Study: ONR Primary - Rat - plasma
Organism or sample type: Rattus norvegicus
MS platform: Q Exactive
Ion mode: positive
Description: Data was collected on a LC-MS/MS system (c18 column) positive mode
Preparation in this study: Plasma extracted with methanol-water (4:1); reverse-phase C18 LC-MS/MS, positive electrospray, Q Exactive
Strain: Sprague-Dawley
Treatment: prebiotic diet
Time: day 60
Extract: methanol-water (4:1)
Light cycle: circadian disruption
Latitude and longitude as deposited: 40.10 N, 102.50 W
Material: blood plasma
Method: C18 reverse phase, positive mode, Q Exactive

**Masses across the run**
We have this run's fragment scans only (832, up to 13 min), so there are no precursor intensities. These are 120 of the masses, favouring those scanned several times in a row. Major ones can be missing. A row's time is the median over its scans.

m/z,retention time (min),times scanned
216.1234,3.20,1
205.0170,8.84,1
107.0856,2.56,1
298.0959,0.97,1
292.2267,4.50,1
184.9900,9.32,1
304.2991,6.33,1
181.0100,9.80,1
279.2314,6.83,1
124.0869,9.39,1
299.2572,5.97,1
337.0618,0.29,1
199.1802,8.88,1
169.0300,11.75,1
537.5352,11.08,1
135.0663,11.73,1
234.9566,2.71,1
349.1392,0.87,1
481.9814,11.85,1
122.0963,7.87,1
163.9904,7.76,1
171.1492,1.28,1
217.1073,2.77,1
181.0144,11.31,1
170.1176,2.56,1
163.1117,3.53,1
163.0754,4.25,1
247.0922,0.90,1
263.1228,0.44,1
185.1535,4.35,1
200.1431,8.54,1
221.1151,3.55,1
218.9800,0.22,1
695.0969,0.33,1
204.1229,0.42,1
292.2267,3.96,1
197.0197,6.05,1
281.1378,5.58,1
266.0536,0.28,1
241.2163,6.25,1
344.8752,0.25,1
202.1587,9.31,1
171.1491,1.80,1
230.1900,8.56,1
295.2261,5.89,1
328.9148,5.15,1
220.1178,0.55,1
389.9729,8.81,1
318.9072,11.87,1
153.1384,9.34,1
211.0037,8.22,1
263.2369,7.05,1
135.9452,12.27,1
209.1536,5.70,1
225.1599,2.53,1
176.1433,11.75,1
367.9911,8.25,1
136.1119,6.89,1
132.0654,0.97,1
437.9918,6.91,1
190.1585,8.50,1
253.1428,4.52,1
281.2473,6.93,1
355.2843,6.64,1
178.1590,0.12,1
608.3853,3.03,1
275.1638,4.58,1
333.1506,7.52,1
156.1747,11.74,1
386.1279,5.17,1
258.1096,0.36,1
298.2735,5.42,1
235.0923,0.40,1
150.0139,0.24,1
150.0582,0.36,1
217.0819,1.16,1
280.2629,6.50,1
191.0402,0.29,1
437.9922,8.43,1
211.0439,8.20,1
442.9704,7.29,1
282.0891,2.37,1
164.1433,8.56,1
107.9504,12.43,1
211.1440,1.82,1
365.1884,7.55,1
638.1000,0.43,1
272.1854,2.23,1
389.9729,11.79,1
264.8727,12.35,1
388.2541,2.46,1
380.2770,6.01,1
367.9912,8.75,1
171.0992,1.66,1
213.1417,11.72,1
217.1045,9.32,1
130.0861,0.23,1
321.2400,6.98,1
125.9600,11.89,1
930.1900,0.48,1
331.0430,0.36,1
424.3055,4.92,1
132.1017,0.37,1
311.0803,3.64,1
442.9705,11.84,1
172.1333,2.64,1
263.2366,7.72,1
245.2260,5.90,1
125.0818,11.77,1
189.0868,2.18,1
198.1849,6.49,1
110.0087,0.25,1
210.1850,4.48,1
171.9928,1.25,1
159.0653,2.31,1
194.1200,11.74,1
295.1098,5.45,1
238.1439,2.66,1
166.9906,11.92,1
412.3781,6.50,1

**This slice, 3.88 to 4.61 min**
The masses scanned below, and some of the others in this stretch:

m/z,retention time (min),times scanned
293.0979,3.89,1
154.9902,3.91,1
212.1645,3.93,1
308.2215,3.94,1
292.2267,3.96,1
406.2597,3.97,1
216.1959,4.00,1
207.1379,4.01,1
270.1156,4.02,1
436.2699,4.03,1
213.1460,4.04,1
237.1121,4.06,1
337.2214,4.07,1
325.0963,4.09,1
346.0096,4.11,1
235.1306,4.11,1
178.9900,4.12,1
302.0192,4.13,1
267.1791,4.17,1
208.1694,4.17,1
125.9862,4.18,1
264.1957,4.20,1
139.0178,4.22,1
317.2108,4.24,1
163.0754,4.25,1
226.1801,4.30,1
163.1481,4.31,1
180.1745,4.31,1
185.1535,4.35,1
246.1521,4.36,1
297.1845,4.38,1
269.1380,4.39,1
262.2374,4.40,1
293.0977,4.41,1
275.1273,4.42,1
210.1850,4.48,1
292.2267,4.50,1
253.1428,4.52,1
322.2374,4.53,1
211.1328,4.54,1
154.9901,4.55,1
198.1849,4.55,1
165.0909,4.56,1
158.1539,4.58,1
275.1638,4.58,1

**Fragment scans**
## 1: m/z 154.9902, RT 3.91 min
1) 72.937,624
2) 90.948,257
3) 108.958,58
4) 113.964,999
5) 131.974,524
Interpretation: Likely inorganic or metal-containing ion.

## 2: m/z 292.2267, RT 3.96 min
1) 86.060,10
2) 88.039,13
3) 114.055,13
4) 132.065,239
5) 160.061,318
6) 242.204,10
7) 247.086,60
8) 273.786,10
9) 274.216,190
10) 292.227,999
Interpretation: Tentative composition C18H30NO2+.

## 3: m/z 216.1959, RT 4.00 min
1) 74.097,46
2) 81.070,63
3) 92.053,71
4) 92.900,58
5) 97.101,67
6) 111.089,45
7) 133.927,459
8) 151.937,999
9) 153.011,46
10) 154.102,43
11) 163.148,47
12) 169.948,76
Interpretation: Tentative composition C12H26NO2+. This ion alone may not settle the call. Much of the strong signal is not assigned to this ion.

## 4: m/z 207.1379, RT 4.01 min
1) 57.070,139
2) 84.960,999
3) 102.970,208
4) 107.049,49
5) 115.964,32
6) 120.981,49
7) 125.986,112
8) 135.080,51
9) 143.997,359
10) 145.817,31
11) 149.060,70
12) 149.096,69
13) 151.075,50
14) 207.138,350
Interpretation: Composition C13H19O2+; not identified further. This ion alone may not settle the call. Much of the strong signal is not assigned to this ion.

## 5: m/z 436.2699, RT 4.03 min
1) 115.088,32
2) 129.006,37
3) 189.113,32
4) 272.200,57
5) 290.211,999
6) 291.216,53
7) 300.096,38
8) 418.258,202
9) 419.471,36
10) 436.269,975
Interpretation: Likely formula C24H37NO6 ([M+H]+, ion C24H38NO6+).
Peaks:
  436.269 precursor
  418.258 C24H36NO5+
  290.211 C18H28NO2+
  272.200 C18H26NO+

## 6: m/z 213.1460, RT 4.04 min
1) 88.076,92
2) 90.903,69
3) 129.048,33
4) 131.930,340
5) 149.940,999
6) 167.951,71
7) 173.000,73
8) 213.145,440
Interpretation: Likely inorganic or metal-containing ion.

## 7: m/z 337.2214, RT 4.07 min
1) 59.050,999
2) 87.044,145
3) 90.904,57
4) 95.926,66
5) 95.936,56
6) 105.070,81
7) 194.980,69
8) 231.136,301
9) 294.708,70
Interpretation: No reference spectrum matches. No confident formula.

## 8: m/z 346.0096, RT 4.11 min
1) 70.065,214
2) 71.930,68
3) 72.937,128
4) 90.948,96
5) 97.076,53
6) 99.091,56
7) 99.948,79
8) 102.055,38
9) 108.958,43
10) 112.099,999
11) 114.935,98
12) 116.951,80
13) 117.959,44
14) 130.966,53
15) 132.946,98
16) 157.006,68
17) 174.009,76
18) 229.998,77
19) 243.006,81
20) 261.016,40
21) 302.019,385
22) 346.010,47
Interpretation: Reads as iron adduct ion (FeC10H14N2O8+).

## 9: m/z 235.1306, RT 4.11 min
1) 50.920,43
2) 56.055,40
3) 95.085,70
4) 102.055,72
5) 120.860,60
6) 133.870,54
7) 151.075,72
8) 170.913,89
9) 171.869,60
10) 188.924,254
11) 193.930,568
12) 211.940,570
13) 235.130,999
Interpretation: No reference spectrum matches. No confident formula.

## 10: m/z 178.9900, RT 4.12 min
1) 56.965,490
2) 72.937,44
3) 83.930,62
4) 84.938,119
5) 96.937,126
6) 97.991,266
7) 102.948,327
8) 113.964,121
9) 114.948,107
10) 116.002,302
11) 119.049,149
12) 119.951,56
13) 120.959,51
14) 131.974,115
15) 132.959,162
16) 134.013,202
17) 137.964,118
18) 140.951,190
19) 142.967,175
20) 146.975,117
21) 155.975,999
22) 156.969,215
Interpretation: Likely inorganic or metal-containing ion.

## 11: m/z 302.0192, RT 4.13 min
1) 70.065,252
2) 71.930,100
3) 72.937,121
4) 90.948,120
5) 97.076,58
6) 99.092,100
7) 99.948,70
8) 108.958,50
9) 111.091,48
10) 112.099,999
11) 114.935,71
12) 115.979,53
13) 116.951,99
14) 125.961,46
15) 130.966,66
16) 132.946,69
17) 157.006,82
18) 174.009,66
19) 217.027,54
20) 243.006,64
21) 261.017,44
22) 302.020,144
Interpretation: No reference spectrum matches. No confident formula.

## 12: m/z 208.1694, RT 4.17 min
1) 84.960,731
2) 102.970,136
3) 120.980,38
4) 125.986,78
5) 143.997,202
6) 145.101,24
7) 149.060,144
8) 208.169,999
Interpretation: Tentative composition C13H22NO+. This ion alone may not settle the call. Much of the strong signal is not assigned to this ion.

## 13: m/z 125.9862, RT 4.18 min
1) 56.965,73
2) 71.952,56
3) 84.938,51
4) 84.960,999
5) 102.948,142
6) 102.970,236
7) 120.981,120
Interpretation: Likely inorganic or metal-containing ion.

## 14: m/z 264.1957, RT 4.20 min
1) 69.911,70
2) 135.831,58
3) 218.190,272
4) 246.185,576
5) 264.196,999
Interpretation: Likely formula C16H25NO2 ([M+H]+, ion C16H26NO2+).
Chance of each structure for C16H25NO2 [M+H]+:
  CC1CC(O)C23CCCN4CCCC42C(=O)CC3C1 22%
  Flabelliformine (Clavatine), CC1CC2CC(=O)C3(O)CCCN4CCCC2C43C1 11%
  Fawcettimine, CC1CC2CC(=O)C3CCCN4CCCC23C4(O)C1 8%
  Lycodoline, CC1CC2CC(=O)C3CCCN4CCCC2(O)C34C1 7%
  CC12CCC(O)C3(C1)C(NC=O)=CC(C)(C)C3CC2 (in silico) 3%
  something else 49%
Peaks:
  264.196 precursor
  246.185 C16H24NO+
  218.190 C15H24N+

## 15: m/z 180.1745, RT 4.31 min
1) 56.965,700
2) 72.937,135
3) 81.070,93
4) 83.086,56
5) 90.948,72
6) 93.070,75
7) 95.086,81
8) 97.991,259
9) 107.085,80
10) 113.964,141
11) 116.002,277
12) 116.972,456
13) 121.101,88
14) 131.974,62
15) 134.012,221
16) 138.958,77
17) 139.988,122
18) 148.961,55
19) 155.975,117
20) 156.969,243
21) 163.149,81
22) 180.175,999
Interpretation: Composition C12H22N+; not identified further. This scan alone may not settle the call. Much of the strong signal is not assigned to this ion.

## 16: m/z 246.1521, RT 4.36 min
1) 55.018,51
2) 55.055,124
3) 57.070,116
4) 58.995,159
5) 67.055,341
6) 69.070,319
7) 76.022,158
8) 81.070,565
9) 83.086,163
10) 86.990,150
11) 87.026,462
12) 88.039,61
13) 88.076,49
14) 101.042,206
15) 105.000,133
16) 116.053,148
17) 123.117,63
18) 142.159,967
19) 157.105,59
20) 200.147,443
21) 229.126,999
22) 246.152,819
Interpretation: Likely 2-octyl-1,3-thiazolidine-4-carboxylic acid, CCCCCCCCC1NC(C(=O)O)CS1 (C12H23NO2S, [M+H]+).
Chance of each structure for C12H23NO2S [M+H]+:
  2-octyl-1,3-thiazolidine-4-carboxylic acid, CCCCCCCCC1NC(C(=O)O)CS1 70%
  something else 30%
Peaks:
  246.152 precursor
  229.126 C12H21O2S+
  200.147 C11H22NS+
  157.105 C9H17S+
  142.159 C9H20N+
  123.117 C9H15+
  116.053 C5H10NS+
  105.000 C3H5O2S+
  101.042 C5H9S+
  88.076 C4H10NO+
  88.039 C3H6NO2+
  87.026 C4H7S+
  86.990 C3H3OS+
  83.086 C6H11+
  81.070 C6H9+
  76.022 C2H6NS+
  69.070 C5H9+
  67.055 C5H7+
  58.995 C2H3S+
  57.070 C4H9+
  55.055 C4H7+
  55.018 C3H3O+

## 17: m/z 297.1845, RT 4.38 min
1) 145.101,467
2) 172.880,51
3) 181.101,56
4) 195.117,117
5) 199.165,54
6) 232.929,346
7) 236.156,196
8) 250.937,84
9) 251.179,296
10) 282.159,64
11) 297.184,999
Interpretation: Tentative composition C20H25O2+. This scan alone may not settle the call.
Peaks:
  297.184 precursor
  251.179 C19H23+
  236.156 C18H20+•
  195.117 C15H15+
  181.101 C14H13+
  145.101 C11H13+

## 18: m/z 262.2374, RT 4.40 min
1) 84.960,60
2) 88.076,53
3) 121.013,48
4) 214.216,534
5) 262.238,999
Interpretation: Likely formula C14H31NO3 ([M+H]+, ion C14H32NO3+).
Peaks:
  262.238 precursor
  214.216 C13H28NO+
  88.076 C4H10NO+

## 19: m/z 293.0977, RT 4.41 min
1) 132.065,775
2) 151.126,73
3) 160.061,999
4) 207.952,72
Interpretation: [M+H]+ of C10H16N2O8; best candidate, uncertain: EDTA, O=C(O)CN(CCN(CC(=O)O)CC(=O)O)CC(=O)O.
Chance of each structure for C10H16N2O8 [M+H]+:
  EDTA, O=C(O)CN(CCN(CC(=O)O)CC(=O)O)CC(=O)O 66%
  O=COCN(CCN(CC(=O)O)CC(=O)O)COC=O 10%
  EDDS, O=C(O)CC(NCCNC(CC(=O)O)C(=O)O)C(=O)O 3%
  something else 21%
Peaks:
  160.061 C6H10NO4+
  132.065 C5H10NO3+

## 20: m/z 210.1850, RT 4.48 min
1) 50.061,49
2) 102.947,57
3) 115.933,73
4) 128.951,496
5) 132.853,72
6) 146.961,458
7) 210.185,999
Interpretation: Likely inorganic or metal-containing ion. This scan alone may not settle the call.

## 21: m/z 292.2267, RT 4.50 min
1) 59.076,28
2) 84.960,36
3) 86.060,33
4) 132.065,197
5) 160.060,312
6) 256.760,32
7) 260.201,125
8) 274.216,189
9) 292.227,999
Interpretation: Tentative composition C18H30NO2+. This scan alone may not settle the call.

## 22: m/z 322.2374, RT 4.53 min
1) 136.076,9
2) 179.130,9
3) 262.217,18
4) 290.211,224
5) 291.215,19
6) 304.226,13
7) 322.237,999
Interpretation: [M+H]+ of C19H31NO3; a weak lead is methyl 12-(5-hydroxy-6-methyl-2-pyridinyl)dodecanoate, COC(=O)CCCCCCCCCCCc1ccc(O)c(C)n1 or something close to it.
Chance of each structure for C19H31NO3 [M+H]+:
  methyl 12-(5-hydroxy-6-methyl-2-pyridinyl)dodecanoate, COC(=O)CCCCCCCCCCCc1ccc(O)c(C)n1 27%
  something else 73%
Peaks:
  322.237 precursor
  304.226 C19H30NO2+
  290.211 C18H28NO2+
  262.217 C17H28NO+
  136.076 C8H10NO+

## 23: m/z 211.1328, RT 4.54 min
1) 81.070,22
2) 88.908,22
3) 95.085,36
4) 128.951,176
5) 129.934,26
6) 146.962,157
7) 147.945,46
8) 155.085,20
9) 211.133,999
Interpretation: Tentative composition C12H19O3+. This spectrum alone may not be enough to confirm it.

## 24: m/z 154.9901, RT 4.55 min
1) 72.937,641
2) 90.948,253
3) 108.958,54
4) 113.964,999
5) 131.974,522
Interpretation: Likely inorganic or metal-containing ion.

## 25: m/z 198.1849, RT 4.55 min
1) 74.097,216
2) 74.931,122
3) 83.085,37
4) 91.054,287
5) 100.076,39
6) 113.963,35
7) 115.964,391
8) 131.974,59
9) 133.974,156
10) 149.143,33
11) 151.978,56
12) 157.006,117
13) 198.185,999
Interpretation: Tentative composition C12H24NO+. This scan alone may not settle the call.

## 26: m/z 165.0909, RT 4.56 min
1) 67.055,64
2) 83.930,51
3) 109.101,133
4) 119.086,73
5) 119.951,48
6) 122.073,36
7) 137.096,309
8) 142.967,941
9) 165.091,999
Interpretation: Likely formula C10H12O2 ([M+H]+, ion C10H13O2+).

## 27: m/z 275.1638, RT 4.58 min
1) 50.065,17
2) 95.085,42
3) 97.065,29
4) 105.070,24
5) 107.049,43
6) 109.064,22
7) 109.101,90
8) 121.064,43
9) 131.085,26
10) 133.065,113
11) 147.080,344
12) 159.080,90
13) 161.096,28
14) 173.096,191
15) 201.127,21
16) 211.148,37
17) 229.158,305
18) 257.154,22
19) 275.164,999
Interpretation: [M+H]+ of C17H22O3; best candidate, uncertain: Podocarpic acid, CC1(C(=O)O)CCCC2(C)c3cc(O)ccc3CCC12. Likely class: Prenol lipids.
Chance of each structure for C17H22O3 [M+H]+:
  Podocarpic acid, CC1(C(=O)O)CCCC2(C)c3cc(O)ccc3CCC12 64%
  13-Hydroxy-8,11,13-podocarpatrien-18-oic acid, CC1(C(=O)O)CCCC2(C)c3ccc(O)cc3CCC12 9%
  CC12CCC(=O)C=C1CCC1C2=CCCC1(C)C(=O)O 7%
  something else 20%
Peaks:
  275.164 precursor
  257.154 C17H21O2+
  229.158 C16H21O+
  211.148 C16H19+
  201.127 C14H17O+
  173.096 C12H13O+
  161.096 C11H13O+
  159.080 C11H11O+
  147.080 C10H11O+
  133.065 C9H9O+
  131.085 C10H11+
  121.064 C8H9O+
  109.101 C8H13+
  109.064 C7H9O+
  107.049 C7H7O+
  105.070 C8H9+
  97.065 C6H9O+
  95.085 C7H11+

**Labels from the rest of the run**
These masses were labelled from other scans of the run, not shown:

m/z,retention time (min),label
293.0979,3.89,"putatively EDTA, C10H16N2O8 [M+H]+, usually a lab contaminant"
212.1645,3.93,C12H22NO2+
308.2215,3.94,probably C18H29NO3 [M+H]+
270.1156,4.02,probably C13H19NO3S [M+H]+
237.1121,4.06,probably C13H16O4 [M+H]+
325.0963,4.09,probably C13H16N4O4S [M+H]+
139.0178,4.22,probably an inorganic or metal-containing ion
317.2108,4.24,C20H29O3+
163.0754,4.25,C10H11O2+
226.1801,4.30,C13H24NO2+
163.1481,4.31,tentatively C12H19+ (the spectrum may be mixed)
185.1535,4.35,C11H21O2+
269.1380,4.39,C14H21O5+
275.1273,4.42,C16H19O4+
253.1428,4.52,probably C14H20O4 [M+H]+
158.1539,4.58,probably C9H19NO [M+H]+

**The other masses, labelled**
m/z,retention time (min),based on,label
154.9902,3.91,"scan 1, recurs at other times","probably an inorganic or metal-containing ion (perhaps background, or a peak's tail)"
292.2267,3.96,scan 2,tentatively C18H30NO2+
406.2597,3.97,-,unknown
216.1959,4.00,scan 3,tentatively C12H26NO2+ (the spectrum may be mixed)
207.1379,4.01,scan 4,probably C13H19O2+ (the spectrum may be mixed)
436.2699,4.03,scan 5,probably C24H37NO6 [M+H]+
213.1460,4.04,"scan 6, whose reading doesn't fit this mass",unknown
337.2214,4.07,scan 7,unknown
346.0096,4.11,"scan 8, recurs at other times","probably an iron adduct ion (perhaps background, or a peak's tail)"
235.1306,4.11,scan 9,unknown
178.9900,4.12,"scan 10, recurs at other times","probably an inorganic or metal-containing ion (perhaps background, or a peak's tail)"
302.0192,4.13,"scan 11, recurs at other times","unknown (perhaps background, or a peak's tail)"
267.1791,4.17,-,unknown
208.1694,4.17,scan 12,tentatively C13H22NO+ (the spectrum may be mixed)
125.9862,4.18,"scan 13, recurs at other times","probably an inorganic or metal-containing ion (perhaps background, or a peak's tail)"
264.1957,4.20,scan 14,probably C16H25NO2 [M+H]+
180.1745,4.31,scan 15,probably C12H22N+ (the spectrum may be mixed)
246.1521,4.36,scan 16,"likely 2-octyl-1,3-thiazolidine-4-carboxylic acid, C12H23NO2S [M+H]+"
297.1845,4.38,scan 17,tentatively C20H25O2+
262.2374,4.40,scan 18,probably C14H31NO3 [M+H]+
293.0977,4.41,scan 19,"tentatively EDTA, C10H16N2O8 [M+H]+, usually a lab contaminant"
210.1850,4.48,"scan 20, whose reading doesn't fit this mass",unknown
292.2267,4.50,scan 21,tentatively C18H30NO2+
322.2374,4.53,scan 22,"tentatively methyl 12-(5-hydroxy-6-methyl-2-pyridinyl)dodecanoate or an isomer, C19H31NO3 [M+H]+"
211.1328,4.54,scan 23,tentatively C12H19O3+
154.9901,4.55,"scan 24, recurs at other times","probably an inorganic or metal-containing ion (perhaps background, or a peak's tail)"
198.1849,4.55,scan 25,tentatively C12H24NO+
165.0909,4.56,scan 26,probably C10H12O2 [M+H]+
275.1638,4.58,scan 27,"tentatively Podocarpic acid, C17H22O3 [M+H]+"